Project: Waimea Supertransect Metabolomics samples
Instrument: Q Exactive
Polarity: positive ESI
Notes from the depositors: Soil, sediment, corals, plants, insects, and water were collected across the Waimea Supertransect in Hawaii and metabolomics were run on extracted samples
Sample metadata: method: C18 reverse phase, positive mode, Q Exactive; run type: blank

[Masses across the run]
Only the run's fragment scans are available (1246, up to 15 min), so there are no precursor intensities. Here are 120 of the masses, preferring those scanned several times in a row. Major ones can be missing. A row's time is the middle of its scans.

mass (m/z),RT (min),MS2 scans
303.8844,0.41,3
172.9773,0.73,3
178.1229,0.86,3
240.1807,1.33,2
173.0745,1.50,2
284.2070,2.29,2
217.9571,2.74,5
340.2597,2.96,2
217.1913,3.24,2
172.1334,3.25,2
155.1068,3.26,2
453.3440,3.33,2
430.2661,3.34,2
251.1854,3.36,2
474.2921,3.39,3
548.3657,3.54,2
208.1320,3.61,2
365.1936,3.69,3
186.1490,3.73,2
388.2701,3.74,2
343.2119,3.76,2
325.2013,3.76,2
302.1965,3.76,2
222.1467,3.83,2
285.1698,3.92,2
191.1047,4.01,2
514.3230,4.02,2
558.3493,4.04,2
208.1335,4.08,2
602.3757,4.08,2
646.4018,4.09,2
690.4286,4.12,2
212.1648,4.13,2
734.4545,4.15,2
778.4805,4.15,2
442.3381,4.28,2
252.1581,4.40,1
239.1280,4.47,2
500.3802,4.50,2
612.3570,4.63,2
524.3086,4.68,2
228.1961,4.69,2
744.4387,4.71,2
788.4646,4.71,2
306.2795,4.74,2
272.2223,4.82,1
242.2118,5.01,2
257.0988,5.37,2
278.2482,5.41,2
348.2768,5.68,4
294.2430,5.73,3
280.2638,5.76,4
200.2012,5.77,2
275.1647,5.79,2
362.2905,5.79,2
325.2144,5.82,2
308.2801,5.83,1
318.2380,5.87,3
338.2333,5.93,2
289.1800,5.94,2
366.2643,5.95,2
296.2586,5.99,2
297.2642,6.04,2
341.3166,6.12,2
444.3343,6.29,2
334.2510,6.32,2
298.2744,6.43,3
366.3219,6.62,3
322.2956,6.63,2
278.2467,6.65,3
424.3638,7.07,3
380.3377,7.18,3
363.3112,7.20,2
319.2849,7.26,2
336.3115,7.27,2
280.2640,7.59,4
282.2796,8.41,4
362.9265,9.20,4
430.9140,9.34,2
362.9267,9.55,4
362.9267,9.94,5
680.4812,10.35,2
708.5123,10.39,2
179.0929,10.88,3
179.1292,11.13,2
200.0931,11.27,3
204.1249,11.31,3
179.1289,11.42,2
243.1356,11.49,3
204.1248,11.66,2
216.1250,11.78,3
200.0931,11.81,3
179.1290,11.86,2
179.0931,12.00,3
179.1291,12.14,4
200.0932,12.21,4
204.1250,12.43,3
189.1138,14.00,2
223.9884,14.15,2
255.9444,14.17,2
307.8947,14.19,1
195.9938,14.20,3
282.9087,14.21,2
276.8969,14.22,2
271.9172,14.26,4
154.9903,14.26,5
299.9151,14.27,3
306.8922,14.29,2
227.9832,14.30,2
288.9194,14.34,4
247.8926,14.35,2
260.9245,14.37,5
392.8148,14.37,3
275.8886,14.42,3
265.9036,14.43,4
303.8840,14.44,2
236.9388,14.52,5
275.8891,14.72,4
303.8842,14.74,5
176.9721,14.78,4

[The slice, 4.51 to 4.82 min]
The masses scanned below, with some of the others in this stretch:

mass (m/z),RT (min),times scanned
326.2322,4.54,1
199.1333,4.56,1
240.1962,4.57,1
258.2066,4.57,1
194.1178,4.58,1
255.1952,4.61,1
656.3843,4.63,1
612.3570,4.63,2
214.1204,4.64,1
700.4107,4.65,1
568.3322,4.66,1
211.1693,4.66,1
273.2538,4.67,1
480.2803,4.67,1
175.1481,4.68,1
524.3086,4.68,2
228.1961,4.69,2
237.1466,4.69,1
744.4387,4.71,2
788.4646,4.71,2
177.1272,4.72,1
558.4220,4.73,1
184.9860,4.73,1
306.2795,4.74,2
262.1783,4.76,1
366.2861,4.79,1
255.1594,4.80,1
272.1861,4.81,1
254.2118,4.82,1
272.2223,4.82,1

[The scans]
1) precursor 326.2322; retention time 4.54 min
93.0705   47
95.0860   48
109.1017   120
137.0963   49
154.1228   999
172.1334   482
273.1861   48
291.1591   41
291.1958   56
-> C18H32NO4+; most likely C18H31NO4 as [M+H]+. No structure assigned.
Peak formulas, by exact mass: 93.0705: C7H9+; 95.0860: C7H11+; 109.1017: C8H13+; 137.0963: C9H13O+; 154.1228: C9H16NO+; 172.1334: C9H18NO2+; 273.1861: C18H25O2+; 291.1958: C18H27O3+

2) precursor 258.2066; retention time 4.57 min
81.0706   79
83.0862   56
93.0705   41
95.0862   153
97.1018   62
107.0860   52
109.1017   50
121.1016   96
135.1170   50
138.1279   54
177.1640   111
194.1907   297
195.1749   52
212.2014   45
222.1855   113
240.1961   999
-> C14H28NO3+; most likely C14H27NO3 as [M+H]+. No structure assigned. Likely class: Fatty Acyls.
Possible structures for C14H27NO3 [M+H]+ (probability): 14-amino-14-oxotetradecanoic acid, NC(=O)CCCCCCCCCCCCC(=O)O (in silico) 0.12; 14-amino-7-oxotetradecanoic acid, NCCCCCCCC(=O)CCCCCC(=O)O 0.06; other 0.82
Peak formulas, by exact mass: 81.0706: C6H9+; 83.0862: C6H11+; 93.0705: C7H9+; 95.0862: C7H11+; 97.1018: C7H13+; 107.0860: C8H11+; 109.1017: C8H13+; 121.1016: C9H13+; 135.1170: C10H15+; 138.1279: C9H16N+; 177.1640: C13H21+; 194.1907: C13H24N+; 195.1749: C13H23O+; 212.2014: C13H26NO+; 222.1855: C14H24NO+; 240.1961: C14H26NO2+

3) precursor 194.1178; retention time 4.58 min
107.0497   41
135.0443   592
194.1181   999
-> Composition C11H16NO2+; not identified further.
Peak formulas, by exact mass: 107.0497: C7H7O+; 135.0443: C8H7O2+; 194.1181: C11H16NO2+ precursor

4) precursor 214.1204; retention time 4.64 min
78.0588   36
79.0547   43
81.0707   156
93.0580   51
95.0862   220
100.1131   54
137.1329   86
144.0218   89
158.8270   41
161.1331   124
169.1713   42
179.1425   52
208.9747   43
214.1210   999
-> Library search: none. No formula scored well. Fragments with one fitting formula: 161.1331 C12H17+, 137.1329 C10H17+, 100.1131 C6H14N+, 95.0862 C7H11+, 81.0707 C6H9+, 79.0547 C6H7+.

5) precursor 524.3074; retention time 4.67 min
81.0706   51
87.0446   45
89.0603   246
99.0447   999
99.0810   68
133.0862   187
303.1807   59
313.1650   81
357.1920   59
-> C24H46NO11+; most likely C24H42O11 as [M+NH4]+. No structure assigned. Likely class: Organooxygen compounds.
Peak formulas, by exact mass: 81.0706: C6H9+; 87.0446: C4H7O2+; 89.0603: C4H9O2+; 99.0447: C5H7O2+; 99.0810: C6H11O+; 133.0862: C6H13O3+; 303.1807: C15H27O6+

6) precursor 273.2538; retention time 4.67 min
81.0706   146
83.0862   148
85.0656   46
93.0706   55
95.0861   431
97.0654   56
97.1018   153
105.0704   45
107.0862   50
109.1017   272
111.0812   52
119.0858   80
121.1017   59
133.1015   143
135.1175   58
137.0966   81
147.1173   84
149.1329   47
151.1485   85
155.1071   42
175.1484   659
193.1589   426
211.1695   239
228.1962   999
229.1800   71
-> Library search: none. Candidate ion formulas, none certain: C15H33N2O2+ 0.16. Neutral losses: C2H7N to 228.1962. Fragments with one fitting formula: 151.1485 C11H19+, 109.1017 C8H13+, 97.1018 C7H13+, 83.0862 C6H11+.

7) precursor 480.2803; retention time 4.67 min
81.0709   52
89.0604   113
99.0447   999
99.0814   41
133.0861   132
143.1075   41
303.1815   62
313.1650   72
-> C22H42NO10+; most likely C22H38O10 as [M+NH4]+. No structure assigned.
Peak formulas, by exact mass: 81.0709: C6H9+; 89.0604: C4H9O2+; 99.0447: C5H7O2+; 99.0814: C6H11O+; 133.0861: C6H13O3+; 143.1075: C8H15O2+; 303.1815: C15H27O6+

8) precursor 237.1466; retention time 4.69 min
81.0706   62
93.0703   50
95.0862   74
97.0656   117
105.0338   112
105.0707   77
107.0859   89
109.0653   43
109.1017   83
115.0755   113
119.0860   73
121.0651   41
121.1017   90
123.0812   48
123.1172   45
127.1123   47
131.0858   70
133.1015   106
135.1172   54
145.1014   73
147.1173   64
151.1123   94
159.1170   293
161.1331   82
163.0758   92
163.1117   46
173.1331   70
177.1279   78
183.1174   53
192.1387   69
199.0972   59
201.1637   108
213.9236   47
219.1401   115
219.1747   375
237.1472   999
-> C12H22NaO3+; most likely C12H22O3 as [M+Na]+. No structure assigned. Another ion of the same compound would help confirm this.
Peak formulas, by exact mass: 81.0706: C6H9+; 93.0703: C7H9+; 95.0862: C7H11+; 97.0656: C6H9O+; 105.0707: C8H9+; 107.0859: C8H11+; 109.0653: C7H9O+; 109.1017: C8H13+; 115.0755: C6H11O2+; 119.0860: C9H11+; 121.0651: C8H9O+; 121.1017: C9H13+; 123.0812: C8H11O+; 123.1172: C9H15+; 127.1123: C8H15O+; 131.0858: C10H11+; 133.1015: C10H13+; 135.1172: C10H15+; 145.1014: C11H13+; 147.1173: C11H15+; 151.1123: C10H15O+; 159.1170: C12H15+; 161.1331: C12H17+; 163.1117: C11H15O+; 177.1279: C12H17O+; 237.1472: C12H22NaO3+ precursor

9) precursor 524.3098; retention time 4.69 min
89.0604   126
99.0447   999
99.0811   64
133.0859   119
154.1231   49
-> C24H46NO11+; most likely C24H42O11 as [M+NH4]+. No structure assigned.
Peak formulas, by exact mass: 89.0604: C4H9O2+; 99.0447: C5H7O2+; 99.0811: C6H11O+; 133.0859: C6H13O3+; 154.1231: C9H16NO+

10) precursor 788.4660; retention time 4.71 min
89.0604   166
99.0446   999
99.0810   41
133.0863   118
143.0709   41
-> C36H70NO17+; most likely C36H66O17 as [M+NH4]+. No structure assigned.
Peak formulas, by exact mass: 89.0604: C4H9O2+; 99.0446: C5H7O2+; 99.0810: C6H11O+; 133.0863: C6H13O3+; 143.0709: C7H11O3+

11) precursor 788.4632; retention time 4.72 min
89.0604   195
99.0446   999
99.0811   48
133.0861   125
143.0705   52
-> C36H70NO17+; most likely C36H66O17 as [M+NH4]+. No structure assigned.
Peak formulas, by exact mass: 89.0604: C4H9O2+; 99.0446: C5H7O2+; 99.0811: C6H11O+; 133.0861: C6H13O3+; 143.0705: C7H11O3+

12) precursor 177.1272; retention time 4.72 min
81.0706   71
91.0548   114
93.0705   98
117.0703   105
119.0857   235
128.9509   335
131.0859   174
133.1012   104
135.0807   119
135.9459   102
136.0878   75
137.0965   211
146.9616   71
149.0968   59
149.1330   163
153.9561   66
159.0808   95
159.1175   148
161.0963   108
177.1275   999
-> Ion formula probably C12H17O+.
Peak formulas, by exact mass: 81.0706: C6H9+; 91.0548: C7H7+; 93.0705: C7H9+; 117.0703: C9H9+; 119.0857: C9H11+; 131.0859: C10H11+; 133.1012: C10H13+; 135.0807: C9H11O+; 137.0965: C9H13O+; 149.0968: C10H13O+; 149.1330: C11H17+; 159.1175: C12H15+; 161.0963: C11H13O+; 177.1275: C12H17O+ precursor

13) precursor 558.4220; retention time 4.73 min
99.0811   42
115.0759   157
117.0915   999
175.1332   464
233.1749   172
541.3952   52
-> [M+NH4]+ of C27H56O10; best candidate, uncertain: PPG (9), CC(O)COC(C)COC(C)COC(C)COC(C)COC(C)COC(C)COC(C)COC(C)CO. Likely class: Organooxygen compounds.
Possible structures for C27H56O10 [M+NH4]+ (probability): PPG (9), CC(O)COC(C)COC(C)COC(C)COC(C)COC(C)COC(C)COC(C)COC(C)CO 0.56; other 0.44
Peak formulas, by exact mass: 99.0811: C6H11O+; 115.0759: C6H11O2+; 117.0915: C6H13O2+; 175.1332: C9H19O3+; 233.1749: C12H25O4+; 541.3952: C27H57O10+

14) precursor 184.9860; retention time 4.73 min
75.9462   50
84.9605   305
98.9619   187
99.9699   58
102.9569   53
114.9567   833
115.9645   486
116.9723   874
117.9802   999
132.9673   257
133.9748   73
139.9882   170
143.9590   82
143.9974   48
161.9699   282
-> Reads as inorganic or metal-containing ion.

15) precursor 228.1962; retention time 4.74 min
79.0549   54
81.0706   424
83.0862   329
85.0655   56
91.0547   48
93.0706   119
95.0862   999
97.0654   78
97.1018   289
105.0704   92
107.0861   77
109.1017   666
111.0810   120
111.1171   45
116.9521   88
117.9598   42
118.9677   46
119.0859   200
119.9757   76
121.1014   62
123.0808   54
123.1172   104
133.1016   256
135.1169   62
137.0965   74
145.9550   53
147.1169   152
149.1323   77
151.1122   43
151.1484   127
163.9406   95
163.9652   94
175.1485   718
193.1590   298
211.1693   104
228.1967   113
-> Composition C13H26NO2+; not identified further. Likely class: Fatty Acyls.
Peak formulas, by exact mass: 79.0549: C6H7+; 81.0706: C6H9+; 83.0862: C6H11+; 85.0655: C5H9O+; 91.0547: C7H7+; 93.0706: C7H9+; 95.0862: C7H11+; 97.0654: C6H9O+; 97.1018: C7H13+; 105.0704: C8H9+; 107.0861: C8H11+; 109.1017: C8H13+; 111.0810: C7H11O+; 111.1171: C8H15+; 119.0859: C9H11+; 121.1014: C9H13+; 123.0808: C8H11O+; 123.1172: C9H15+; 133.1016: C10H13+; 135.1169: C10H15+; 147.1169: C11H15+; 149.1323: C11H17+; 151.1122: C10H15O+; 151.1484: C11H19+; 175.1485: C13H19+; 193.1590: C13H21O+; 211.1693: C13H23O2+; 228.1967: C13H26NO2+ precursor

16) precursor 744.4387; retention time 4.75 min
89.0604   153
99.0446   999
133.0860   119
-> C34H66NO16+; most likely C34H62O16 as [M+NH4]+. No structure assigned.
Peak formulas, by exact mass: 89.0604: C4H9O2+; 99.0446: C5H7O2+; 133.0860: C6H13O3+

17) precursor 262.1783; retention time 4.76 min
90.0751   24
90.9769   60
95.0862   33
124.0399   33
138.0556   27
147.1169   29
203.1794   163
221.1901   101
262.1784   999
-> Ion formula probably C14H25NNaO2+. Another ion of the same compound would help confirm this.

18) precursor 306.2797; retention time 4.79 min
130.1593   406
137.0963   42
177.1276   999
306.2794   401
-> C20H36NO+; most likely C20H35NO as [M+H]+. No structure assigned. Likely class: Benzene and substituted derivatives.
Possible structures for C20H35NO [M+H]+ (probability): 2-tert-butyl-6-[(dibutylamino)methyl]-4-methylphenol, CCCCN(CCCC)Cc1cc(C)cc(C(C)(C)C)c1O 0.34; 2-tert-butyl-4-[(dibutylamino)methyl]-6-methylphenol, CCCCN(CCCC)Cc1cc(C)c(O)c(C(C)(C)C)c1 0.04; other 0.62
Peak formulas, by exact mass: 130.1593: C8H20N+; 137.0963: C9H13O+; 177.1276: C12H17O+; 306.2794: C20H36NO+ precursor

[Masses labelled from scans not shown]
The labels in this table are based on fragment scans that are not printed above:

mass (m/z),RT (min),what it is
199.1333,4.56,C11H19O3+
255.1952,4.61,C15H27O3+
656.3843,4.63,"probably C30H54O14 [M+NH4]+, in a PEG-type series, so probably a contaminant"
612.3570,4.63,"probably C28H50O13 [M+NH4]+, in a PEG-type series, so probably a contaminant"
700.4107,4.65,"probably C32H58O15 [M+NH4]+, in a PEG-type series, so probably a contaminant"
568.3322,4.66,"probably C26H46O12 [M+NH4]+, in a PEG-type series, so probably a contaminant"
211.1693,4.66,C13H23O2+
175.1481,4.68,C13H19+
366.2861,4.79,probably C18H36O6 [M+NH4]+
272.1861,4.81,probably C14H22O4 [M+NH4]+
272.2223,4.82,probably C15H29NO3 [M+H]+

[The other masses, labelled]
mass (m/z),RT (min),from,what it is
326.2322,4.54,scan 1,probably C18H31NO4 [M+H]+
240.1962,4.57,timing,probably [M+H-H2O]+ of the molecule that gives 258.2066 (C14H27NO3)
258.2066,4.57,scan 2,probably C14H27NO3 [M+H]+
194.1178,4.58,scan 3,C11H16NO2+
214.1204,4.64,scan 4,unassigned
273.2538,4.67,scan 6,unassigned
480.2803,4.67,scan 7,probably C22H38O10 [M+NH4]+
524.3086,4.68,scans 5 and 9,probably C24H42O11 [M+NH4]+
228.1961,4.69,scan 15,C13H26NO2+
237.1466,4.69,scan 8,probably C12H22O3 [M+Na]+
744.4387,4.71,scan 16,"probably C34H62O16 [M+NH4]+, in a PEG-type series, so probably a contaminant"
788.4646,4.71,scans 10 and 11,"probably C36H66O17 [M+NH4]+, in a PEG-type series, so probably a contaminant"
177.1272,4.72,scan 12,tentatively C12H17O+
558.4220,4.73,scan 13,"tentatively PPG (9), C27H56O10 [M+NH4]+, usually a lab contaminant"
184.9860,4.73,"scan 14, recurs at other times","probably an inorganic or metal-containing ion (perhaps background, or a peak's tail)"
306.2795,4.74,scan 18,probably C20H35NO [M+H]+
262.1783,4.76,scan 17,tentatively C14H25NNaO2+
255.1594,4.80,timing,probably [M+H]+ of the molecule that gives 272.1861 (C14H22O4)
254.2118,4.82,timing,probably [M+H-H2O]+ of the molecule that gives 272.2223 (C15H29NO3)

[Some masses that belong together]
- At 4.57 min, 2 masses probably come from one molecule, C14H27NO3: 258.2066 [M+H]+ and 240.1962 [M+H-H2O]+.
- At 4.81 min, 2 masses probably come from one molecule, C14H22O4: 272.1861 [M+NH4]+ and 255.1594 [M+H]+.
- At 4.82 min, 2 masses probably come from one molecule, C15H29NO3: 272.2223 [M+H]+ and 254.2118 [M+H-H2O]+.